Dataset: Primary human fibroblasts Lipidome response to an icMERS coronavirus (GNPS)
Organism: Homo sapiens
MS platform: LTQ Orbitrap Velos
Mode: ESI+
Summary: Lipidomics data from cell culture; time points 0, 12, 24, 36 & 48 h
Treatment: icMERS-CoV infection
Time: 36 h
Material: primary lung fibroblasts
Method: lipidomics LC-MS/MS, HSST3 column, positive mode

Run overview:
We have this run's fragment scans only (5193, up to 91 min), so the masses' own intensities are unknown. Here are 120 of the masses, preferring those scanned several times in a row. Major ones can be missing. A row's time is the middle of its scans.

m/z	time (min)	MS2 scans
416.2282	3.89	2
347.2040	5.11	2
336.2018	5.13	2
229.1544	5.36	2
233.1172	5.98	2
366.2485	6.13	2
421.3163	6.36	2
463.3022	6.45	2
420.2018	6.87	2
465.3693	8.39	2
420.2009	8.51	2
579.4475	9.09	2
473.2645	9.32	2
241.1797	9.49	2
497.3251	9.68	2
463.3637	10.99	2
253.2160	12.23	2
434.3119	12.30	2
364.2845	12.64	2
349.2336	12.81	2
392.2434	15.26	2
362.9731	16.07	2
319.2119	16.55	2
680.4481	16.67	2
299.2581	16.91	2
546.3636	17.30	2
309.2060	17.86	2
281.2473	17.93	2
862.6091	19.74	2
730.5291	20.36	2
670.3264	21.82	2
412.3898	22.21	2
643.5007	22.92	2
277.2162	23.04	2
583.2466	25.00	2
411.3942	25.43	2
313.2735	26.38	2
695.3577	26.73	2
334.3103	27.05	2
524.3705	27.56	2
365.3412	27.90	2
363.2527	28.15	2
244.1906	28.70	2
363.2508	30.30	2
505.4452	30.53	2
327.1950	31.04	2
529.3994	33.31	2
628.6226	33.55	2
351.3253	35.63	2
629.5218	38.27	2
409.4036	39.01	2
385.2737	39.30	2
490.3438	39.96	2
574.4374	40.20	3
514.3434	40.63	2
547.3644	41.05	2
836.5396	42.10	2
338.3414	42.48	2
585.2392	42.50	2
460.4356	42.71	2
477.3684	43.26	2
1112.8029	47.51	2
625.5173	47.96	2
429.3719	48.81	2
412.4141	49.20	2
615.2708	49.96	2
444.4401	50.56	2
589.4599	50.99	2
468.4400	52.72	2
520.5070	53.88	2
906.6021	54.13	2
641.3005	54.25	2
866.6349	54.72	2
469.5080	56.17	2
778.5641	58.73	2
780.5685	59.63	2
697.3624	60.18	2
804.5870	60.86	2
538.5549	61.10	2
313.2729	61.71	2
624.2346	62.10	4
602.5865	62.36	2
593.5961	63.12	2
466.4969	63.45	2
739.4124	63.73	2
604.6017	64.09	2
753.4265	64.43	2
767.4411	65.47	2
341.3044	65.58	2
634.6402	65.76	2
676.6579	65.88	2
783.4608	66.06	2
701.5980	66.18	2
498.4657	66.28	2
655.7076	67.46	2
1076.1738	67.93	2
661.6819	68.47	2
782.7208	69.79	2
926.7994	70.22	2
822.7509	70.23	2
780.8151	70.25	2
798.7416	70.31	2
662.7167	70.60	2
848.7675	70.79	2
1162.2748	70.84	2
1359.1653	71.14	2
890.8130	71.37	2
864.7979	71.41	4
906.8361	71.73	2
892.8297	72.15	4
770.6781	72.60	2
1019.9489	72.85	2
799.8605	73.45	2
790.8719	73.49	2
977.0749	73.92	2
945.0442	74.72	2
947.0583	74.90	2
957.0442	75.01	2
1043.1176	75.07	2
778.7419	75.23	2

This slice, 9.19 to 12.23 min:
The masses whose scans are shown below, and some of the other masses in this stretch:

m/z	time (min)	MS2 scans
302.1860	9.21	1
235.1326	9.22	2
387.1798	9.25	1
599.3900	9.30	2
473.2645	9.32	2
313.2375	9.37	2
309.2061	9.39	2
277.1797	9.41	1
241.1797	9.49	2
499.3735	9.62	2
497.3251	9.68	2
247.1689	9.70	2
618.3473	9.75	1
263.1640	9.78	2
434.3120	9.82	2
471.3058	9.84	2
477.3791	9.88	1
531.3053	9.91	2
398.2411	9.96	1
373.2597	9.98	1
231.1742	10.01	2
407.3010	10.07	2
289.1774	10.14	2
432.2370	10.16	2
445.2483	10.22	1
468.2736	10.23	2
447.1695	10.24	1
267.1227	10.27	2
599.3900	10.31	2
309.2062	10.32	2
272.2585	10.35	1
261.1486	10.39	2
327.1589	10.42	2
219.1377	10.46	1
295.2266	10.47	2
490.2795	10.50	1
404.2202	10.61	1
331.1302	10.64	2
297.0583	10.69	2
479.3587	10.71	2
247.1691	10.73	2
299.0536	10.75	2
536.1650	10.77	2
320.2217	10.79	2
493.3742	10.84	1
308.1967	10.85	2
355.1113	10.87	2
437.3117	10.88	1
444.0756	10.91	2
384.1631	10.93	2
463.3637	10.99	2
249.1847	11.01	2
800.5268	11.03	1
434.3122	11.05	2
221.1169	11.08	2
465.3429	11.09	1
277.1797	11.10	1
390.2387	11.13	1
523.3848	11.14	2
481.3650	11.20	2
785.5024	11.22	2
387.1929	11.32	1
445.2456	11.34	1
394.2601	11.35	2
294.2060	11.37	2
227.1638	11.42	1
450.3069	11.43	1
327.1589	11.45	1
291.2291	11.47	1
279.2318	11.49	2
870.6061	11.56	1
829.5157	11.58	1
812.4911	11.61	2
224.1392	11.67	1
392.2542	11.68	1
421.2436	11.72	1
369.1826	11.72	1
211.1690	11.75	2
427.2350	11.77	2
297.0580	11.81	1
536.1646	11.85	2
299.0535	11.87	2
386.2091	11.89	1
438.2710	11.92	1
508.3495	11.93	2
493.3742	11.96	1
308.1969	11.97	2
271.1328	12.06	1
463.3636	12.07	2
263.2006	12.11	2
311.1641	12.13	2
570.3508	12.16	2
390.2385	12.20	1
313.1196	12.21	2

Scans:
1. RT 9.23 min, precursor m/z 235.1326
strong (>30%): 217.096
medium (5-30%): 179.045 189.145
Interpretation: Composition C14H19O3+; not identified further. A better scan would help confirm this. Some main peaks are unassigned, so the spectrum may be mixed.

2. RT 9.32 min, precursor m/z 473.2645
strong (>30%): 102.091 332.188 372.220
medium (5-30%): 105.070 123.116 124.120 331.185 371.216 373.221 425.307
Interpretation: Fragments with one fitting formula: 123.116 C9H15+, 105.070 C8H9+. No confident formula. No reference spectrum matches.

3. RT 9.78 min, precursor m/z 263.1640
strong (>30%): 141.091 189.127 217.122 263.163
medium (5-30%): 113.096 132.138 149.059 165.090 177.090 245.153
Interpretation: Losses from the precursor: H2O to 245.153, C2H6O to 217.122. C16H23O3+; most likely C16H22O3 as [M+H]+. No structure assigned.

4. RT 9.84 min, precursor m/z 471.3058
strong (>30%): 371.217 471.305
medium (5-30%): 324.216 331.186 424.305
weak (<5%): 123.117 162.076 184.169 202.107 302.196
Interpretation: Assigned ions: 371.217 C18H31N2O6+, 331.186 C15H27N2O6+. Ion formula probably C24H43N2O7+.

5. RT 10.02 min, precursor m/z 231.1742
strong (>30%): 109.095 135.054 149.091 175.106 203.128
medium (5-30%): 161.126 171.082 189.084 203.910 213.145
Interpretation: Composition C16H23O+; not identified further. A better scan would help confirm this. Some main peaks are unassigned, so the spectrum may be mixed.

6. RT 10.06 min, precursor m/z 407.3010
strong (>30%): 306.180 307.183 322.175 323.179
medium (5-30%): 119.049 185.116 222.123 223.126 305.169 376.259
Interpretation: Losses from the precursor: CH5N to 376.259. No confident formula. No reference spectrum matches.

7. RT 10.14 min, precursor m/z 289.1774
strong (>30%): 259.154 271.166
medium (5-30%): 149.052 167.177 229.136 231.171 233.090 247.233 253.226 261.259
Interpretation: Losses from the precursor: H2O to 271.166. Tentative formulas, best first: C13H25N2O5+, score 0.26. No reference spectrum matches.

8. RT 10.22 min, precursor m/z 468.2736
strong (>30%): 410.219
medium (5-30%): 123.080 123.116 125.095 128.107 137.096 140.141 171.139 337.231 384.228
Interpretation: Fragments with one fitting formula: 171.139 C10H19O2+, 123.116 C9H15+. No confident formula. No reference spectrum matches.

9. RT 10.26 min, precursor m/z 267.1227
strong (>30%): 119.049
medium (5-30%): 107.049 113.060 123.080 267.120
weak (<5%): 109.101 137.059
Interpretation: C14H19O5+; most likely C14H18O5 as [M+H]+. No structure assigned.

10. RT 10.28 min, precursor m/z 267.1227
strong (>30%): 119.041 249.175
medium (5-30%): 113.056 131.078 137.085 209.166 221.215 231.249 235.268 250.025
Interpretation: Ion formula probably C14H19O5+. A better scan would help confirm this. Some main peaks are unassigned, so the spectrum may be mixed.

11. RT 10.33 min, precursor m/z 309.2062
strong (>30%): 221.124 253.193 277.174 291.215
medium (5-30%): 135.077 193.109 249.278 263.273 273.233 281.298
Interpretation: Ion formula probably C18H29O4+. A better scan would help confirm this. Some main peaks are unassigned, so the spectrum may be mixed.

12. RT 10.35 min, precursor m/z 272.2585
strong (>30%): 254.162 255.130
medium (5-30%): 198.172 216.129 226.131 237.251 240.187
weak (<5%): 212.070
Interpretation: Ion formula probably C16H34NO2+.

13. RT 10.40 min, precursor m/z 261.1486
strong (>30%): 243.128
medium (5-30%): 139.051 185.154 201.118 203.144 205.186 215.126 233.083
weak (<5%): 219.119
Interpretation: Composition C16H21O3+; not identified further. A better scan would help confirm this. Some main peaks are unassigned, so the spectrum may be mixed.

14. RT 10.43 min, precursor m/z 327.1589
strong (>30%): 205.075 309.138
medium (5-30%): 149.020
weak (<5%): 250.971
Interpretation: Composition C20H23O4+; not identified further. A better scan would help confirm this. Some main peaks are unassigned, so the spectrum may be mixed.

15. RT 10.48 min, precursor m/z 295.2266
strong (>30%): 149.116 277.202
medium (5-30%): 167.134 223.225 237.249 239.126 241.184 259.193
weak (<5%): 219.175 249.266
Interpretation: Ion formula probably C18H31O3+. A better scan would help confirm this. Some main peaks are unassigned, so the spectrum may be mixed.

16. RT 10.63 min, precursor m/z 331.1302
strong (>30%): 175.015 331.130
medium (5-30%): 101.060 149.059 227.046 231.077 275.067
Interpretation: Losses from the precursor: C4H8 to 275.067. Ion formula probably C15H24O6P+.
Ranked candidates for C15H23O6P [M+H]+: CCCCOP(=O)(OCC1(CO)COC1)Oc1ccccc1 (in silico): 0.15; other: 0.85

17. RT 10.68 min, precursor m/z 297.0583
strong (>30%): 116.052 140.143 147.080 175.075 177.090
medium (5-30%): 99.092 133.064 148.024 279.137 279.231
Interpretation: No confident formula. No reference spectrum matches.

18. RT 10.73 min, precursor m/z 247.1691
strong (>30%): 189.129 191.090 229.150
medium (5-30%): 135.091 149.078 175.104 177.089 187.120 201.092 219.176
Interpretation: Composition C16H23O2+; not identified further. A better scan would help confirm this. Some main peaks are unassigned, so the spectrum may be mixed.

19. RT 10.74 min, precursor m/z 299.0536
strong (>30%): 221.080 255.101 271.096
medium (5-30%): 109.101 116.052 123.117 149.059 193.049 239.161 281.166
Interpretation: No confident formula. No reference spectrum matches.

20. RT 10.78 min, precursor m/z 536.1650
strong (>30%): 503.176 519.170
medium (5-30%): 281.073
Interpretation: Reads as siloxane background ion. A better scan would help confirm this.

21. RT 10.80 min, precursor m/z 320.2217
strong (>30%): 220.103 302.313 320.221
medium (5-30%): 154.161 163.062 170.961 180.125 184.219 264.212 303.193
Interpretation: Ion formula probably C19H30NO3+. Some main peaks are unassigned, so the spectrum may be mixed.

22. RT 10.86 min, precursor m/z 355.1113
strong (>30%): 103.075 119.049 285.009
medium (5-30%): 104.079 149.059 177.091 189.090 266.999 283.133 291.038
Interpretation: No confident formula. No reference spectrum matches.

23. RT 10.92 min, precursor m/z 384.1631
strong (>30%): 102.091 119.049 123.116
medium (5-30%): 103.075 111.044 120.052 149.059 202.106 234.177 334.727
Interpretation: Fragments with one fitting formula: 123.116 C9H15+. No confident formula. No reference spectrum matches.

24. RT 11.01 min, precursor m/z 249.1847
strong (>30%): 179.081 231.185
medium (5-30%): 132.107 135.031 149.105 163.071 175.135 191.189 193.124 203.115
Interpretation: Composition C16H25O2+; not identified further. A better scan would help confirm this. Some main peaks are unassigned, so the spectrum may be mixed.

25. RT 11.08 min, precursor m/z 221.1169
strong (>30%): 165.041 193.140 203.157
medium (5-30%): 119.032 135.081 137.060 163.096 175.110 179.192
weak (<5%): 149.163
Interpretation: Composition C13H17O3+; not identified further. A better scan would help confirm this. Some main peaks are unassigned, so the spectrum may be mixed.

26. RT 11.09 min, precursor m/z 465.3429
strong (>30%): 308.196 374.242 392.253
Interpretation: Tentative formulas, best first: C25H45N4O4+, score 0.16. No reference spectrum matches.

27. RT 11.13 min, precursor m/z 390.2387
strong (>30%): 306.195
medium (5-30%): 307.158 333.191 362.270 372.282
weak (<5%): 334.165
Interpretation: Ion formula probably C21H32N3O4+. A better scan would help confirm this.

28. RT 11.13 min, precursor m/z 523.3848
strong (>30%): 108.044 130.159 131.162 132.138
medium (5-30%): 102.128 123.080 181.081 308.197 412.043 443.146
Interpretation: Fragments with one fitting formula: 132.138 C7H18NO+, 130.159 C8H20N+, 102.128 C6H16N+. No confident formula. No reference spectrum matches.

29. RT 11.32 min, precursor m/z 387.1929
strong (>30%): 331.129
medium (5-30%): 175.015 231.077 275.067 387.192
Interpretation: Losses from the precursor: C4H8 to 331.129. Tentative formulas, best first: C19H32O6P+, score 0.33. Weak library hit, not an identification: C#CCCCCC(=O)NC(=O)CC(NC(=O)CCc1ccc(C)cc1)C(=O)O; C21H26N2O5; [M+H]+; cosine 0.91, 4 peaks.

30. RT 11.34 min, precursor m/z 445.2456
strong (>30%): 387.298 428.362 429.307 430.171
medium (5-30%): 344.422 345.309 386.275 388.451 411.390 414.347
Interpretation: Reads as siloxane background ion. A better scan would help confirm this.

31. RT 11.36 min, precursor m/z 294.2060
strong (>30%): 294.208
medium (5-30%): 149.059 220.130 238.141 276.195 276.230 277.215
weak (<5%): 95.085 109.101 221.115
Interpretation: Losses from the precursor: H2O to 276.195. C17H28NO3+; most likely C17H27NO3 as [M+H]+. No structure assigned.

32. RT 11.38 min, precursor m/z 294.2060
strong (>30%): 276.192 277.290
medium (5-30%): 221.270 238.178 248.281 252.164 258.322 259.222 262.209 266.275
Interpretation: Ion formula probably C17H28NO3+. A better scan would help confirm this.

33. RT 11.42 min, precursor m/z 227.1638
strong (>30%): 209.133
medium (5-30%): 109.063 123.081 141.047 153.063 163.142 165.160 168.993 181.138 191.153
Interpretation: Composition C13H23O3+; not identified further. A better scan would help confirm this. Some main peaks are unassigned, so the spectrum may be mixed.

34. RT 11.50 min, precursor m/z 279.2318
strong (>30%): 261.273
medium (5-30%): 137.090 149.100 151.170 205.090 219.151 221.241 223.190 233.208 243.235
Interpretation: Composition C18H31O2+; not identified further. A better scan would help confirm this. Some main peaks are unassigned, so the spectrum may be mixed.

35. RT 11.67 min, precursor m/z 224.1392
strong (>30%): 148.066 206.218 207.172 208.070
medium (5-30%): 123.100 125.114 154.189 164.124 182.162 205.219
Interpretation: Composition C11H18N3O2+; not identified further. A better scan would help confirm this. Some main peaks are unassigned, so the spectrum may be mixed.

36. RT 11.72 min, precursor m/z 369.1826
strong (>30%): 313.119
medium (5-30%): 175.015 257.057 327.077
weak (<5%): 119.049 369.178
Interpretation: Losses from the precursor: C4H8 to 313.119. Fragment formulas: 313.119 C17H17N2O4+, 257.057 C13H9N2O4+, 119.049 C8H7O+. Ion formula probably C21H25N2O4+.

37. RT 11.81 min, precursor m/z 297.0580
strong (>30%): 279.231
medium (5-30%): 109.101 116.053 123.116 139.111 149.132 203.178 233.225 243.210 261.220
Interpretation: No confident formula. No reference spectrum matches.

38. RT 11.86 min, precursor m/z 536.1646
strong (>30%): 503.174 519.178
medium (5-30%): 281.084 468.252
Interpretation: Reads as siloxane background ion. A better scan would help confirm this.

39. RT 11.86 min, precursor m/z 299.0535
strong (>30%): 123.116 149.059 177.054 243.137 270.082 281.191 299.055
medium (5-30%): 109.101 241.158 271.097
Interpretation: No confident formula. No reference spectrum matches.

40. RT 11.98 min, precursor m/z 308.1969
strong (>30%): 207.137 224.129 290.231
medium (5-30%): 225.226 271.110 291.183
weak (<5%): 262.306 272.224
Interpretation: Ion formula probably C16H26N3O3+.

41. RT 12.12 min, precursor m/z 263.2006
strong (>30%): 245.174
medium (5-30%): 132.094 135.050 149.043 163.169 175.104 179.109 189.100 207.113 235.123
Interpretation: Ion formula probably C17H27O2+. A better scan would help confirm this. Some main peaks are unassigned, so the spectrum may be mixed.

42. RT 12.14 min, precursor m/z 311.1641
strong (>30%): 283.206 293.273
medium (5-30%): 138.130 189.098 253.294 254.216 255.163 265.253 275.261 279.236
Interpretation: Composition C20H23O3+; not identified further. A better scan would help confirm this. Some main peaks are unassigned, so the spectrum may be mixed.

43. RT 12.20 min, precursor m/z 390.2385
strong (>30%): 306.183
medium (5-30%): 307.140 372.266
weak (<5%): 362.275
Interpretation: Composition C21H32N3O4+; not identified further. A better scan would help confirm this.

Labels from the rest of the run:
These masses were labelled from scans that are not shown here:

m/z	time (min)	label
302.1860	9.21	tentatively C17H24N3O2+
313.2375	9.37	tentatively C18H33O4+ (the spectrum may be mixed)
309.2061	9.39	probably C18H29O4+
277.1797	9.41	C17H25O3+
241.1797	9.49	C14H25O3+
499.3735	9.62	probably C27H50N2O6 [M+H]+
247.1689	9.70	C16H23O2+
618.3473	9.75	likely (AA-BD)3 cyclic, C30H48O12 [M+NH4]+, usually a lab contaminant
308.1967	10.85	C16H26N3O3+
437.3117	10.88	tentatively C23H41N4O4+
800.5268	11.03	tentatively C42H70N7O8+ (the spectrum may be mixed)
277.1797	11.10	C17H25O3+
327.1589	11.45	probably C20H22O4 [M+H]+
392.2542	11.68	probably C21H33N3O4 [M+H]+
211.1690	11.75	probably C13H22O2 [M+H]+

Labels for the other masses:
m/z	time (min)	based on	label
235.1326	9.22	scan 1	probably C14H19O3+ (the spectrum may be mixed)
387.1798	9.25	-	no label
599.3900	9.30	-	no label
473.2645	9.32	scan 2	no label
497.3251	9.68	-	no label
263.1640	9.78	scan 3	probably C16H22O3 [M+H]+
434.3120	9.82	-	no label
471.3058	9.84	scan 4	tentatively C24H43N2O7+
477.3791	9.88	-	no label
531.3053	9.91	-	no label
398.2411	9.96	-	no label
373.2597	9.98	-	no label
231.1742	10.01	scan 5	probably C16H23O+ (the spectrum may be mixed)
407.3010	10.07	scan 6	no label
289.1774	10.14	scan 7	no label
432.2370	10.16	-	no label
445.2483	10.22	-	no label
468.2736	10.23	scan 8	no label
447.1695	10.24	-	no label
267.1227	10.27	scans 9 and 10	probably C14H18O5 [M+H]+
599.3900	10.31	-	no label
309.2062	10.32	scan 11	tentatively C18H29O4+ (the spectrum may be mixed)
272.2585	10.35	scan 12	tentatively C16H34NO2+
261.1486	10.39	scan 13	probably C16H21O3+ (the spectrum may be mixed)
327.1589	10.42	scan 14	probably C20H23O4+ (the spectrum may be mixed)
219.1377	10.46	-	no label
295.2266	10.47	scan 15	tentatively C18H31O3+ (the spectrum may be mixed)
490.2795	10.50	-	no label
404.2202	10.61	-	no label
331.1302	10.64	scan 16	tentatively C15H24O6P+
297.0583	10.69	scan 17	no label
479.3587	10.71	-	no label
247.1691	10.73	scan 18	probably C16H23O2+ (the spectrum may be mixed)
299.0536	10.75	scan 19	no label
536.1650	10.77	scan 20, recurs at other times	probably a siloxane background ion (perhaps background, or a peak's tail)
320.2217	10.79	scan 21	tentatively C19H30NO3+ (the spectrum may be mixed)
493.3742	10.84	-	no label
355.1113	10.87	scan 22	no label
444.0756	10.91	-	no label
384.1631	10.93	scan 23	no label
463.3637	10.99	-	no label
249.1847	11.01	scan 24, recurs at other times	probably C16H25O2+ (the spectrum may be mixed) (perhaps background, or a peak's tail)
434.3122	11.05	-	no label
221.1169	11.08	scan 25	probably C13H17O3+ (the spectrum may be mixed)
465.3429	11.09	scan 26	no label
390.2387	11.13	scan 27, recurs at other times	tentatively C21H32N3O4+ (perhaps background, or a peak's tail)
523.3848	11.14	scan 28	no label
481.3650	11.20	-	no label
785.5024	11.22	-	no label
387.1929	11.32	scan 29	no label
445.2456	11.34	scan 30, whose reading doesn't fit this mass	no label
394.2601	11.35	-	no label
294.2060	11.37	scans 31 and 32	probably C17H27NO3 [M+H]+
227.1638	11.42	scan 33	probably C13H23O3+ (the spectrum may be mixed)
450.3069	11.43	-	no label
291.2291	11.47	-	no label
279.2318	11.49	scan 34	probably C18H31O2+ (the spectrum may be mixed)
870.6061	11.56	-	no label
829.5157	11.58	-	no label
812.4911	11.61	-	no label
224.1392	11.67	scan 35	probably C11H18N3O2+ (the spectrum may be mixed)
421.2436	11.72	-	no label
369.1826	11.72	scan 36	tentatively C21H25N2O4+
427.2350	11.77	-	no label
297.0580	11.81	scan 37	no label
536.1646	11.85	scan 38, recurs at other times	probably a siloxane background ion (perhaps background, or a peak's tail)
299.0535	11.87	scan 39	no label
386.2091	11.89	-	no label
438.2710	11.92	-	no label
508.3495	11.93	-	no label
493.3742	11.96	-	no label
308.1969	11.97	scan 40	tentatively C16H26N3O3+
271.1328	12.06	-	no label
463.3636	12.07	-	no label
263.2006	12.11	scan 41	tentatively C17H27O2+ (the spectrum may be mixed)
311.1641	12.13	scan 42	probably C20H23O3+ (the spectrum may be mixed)
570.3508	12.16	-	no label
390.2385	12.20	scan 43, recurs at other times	probably C21H32N3O4+ (perhaps background, or a peak's tail)
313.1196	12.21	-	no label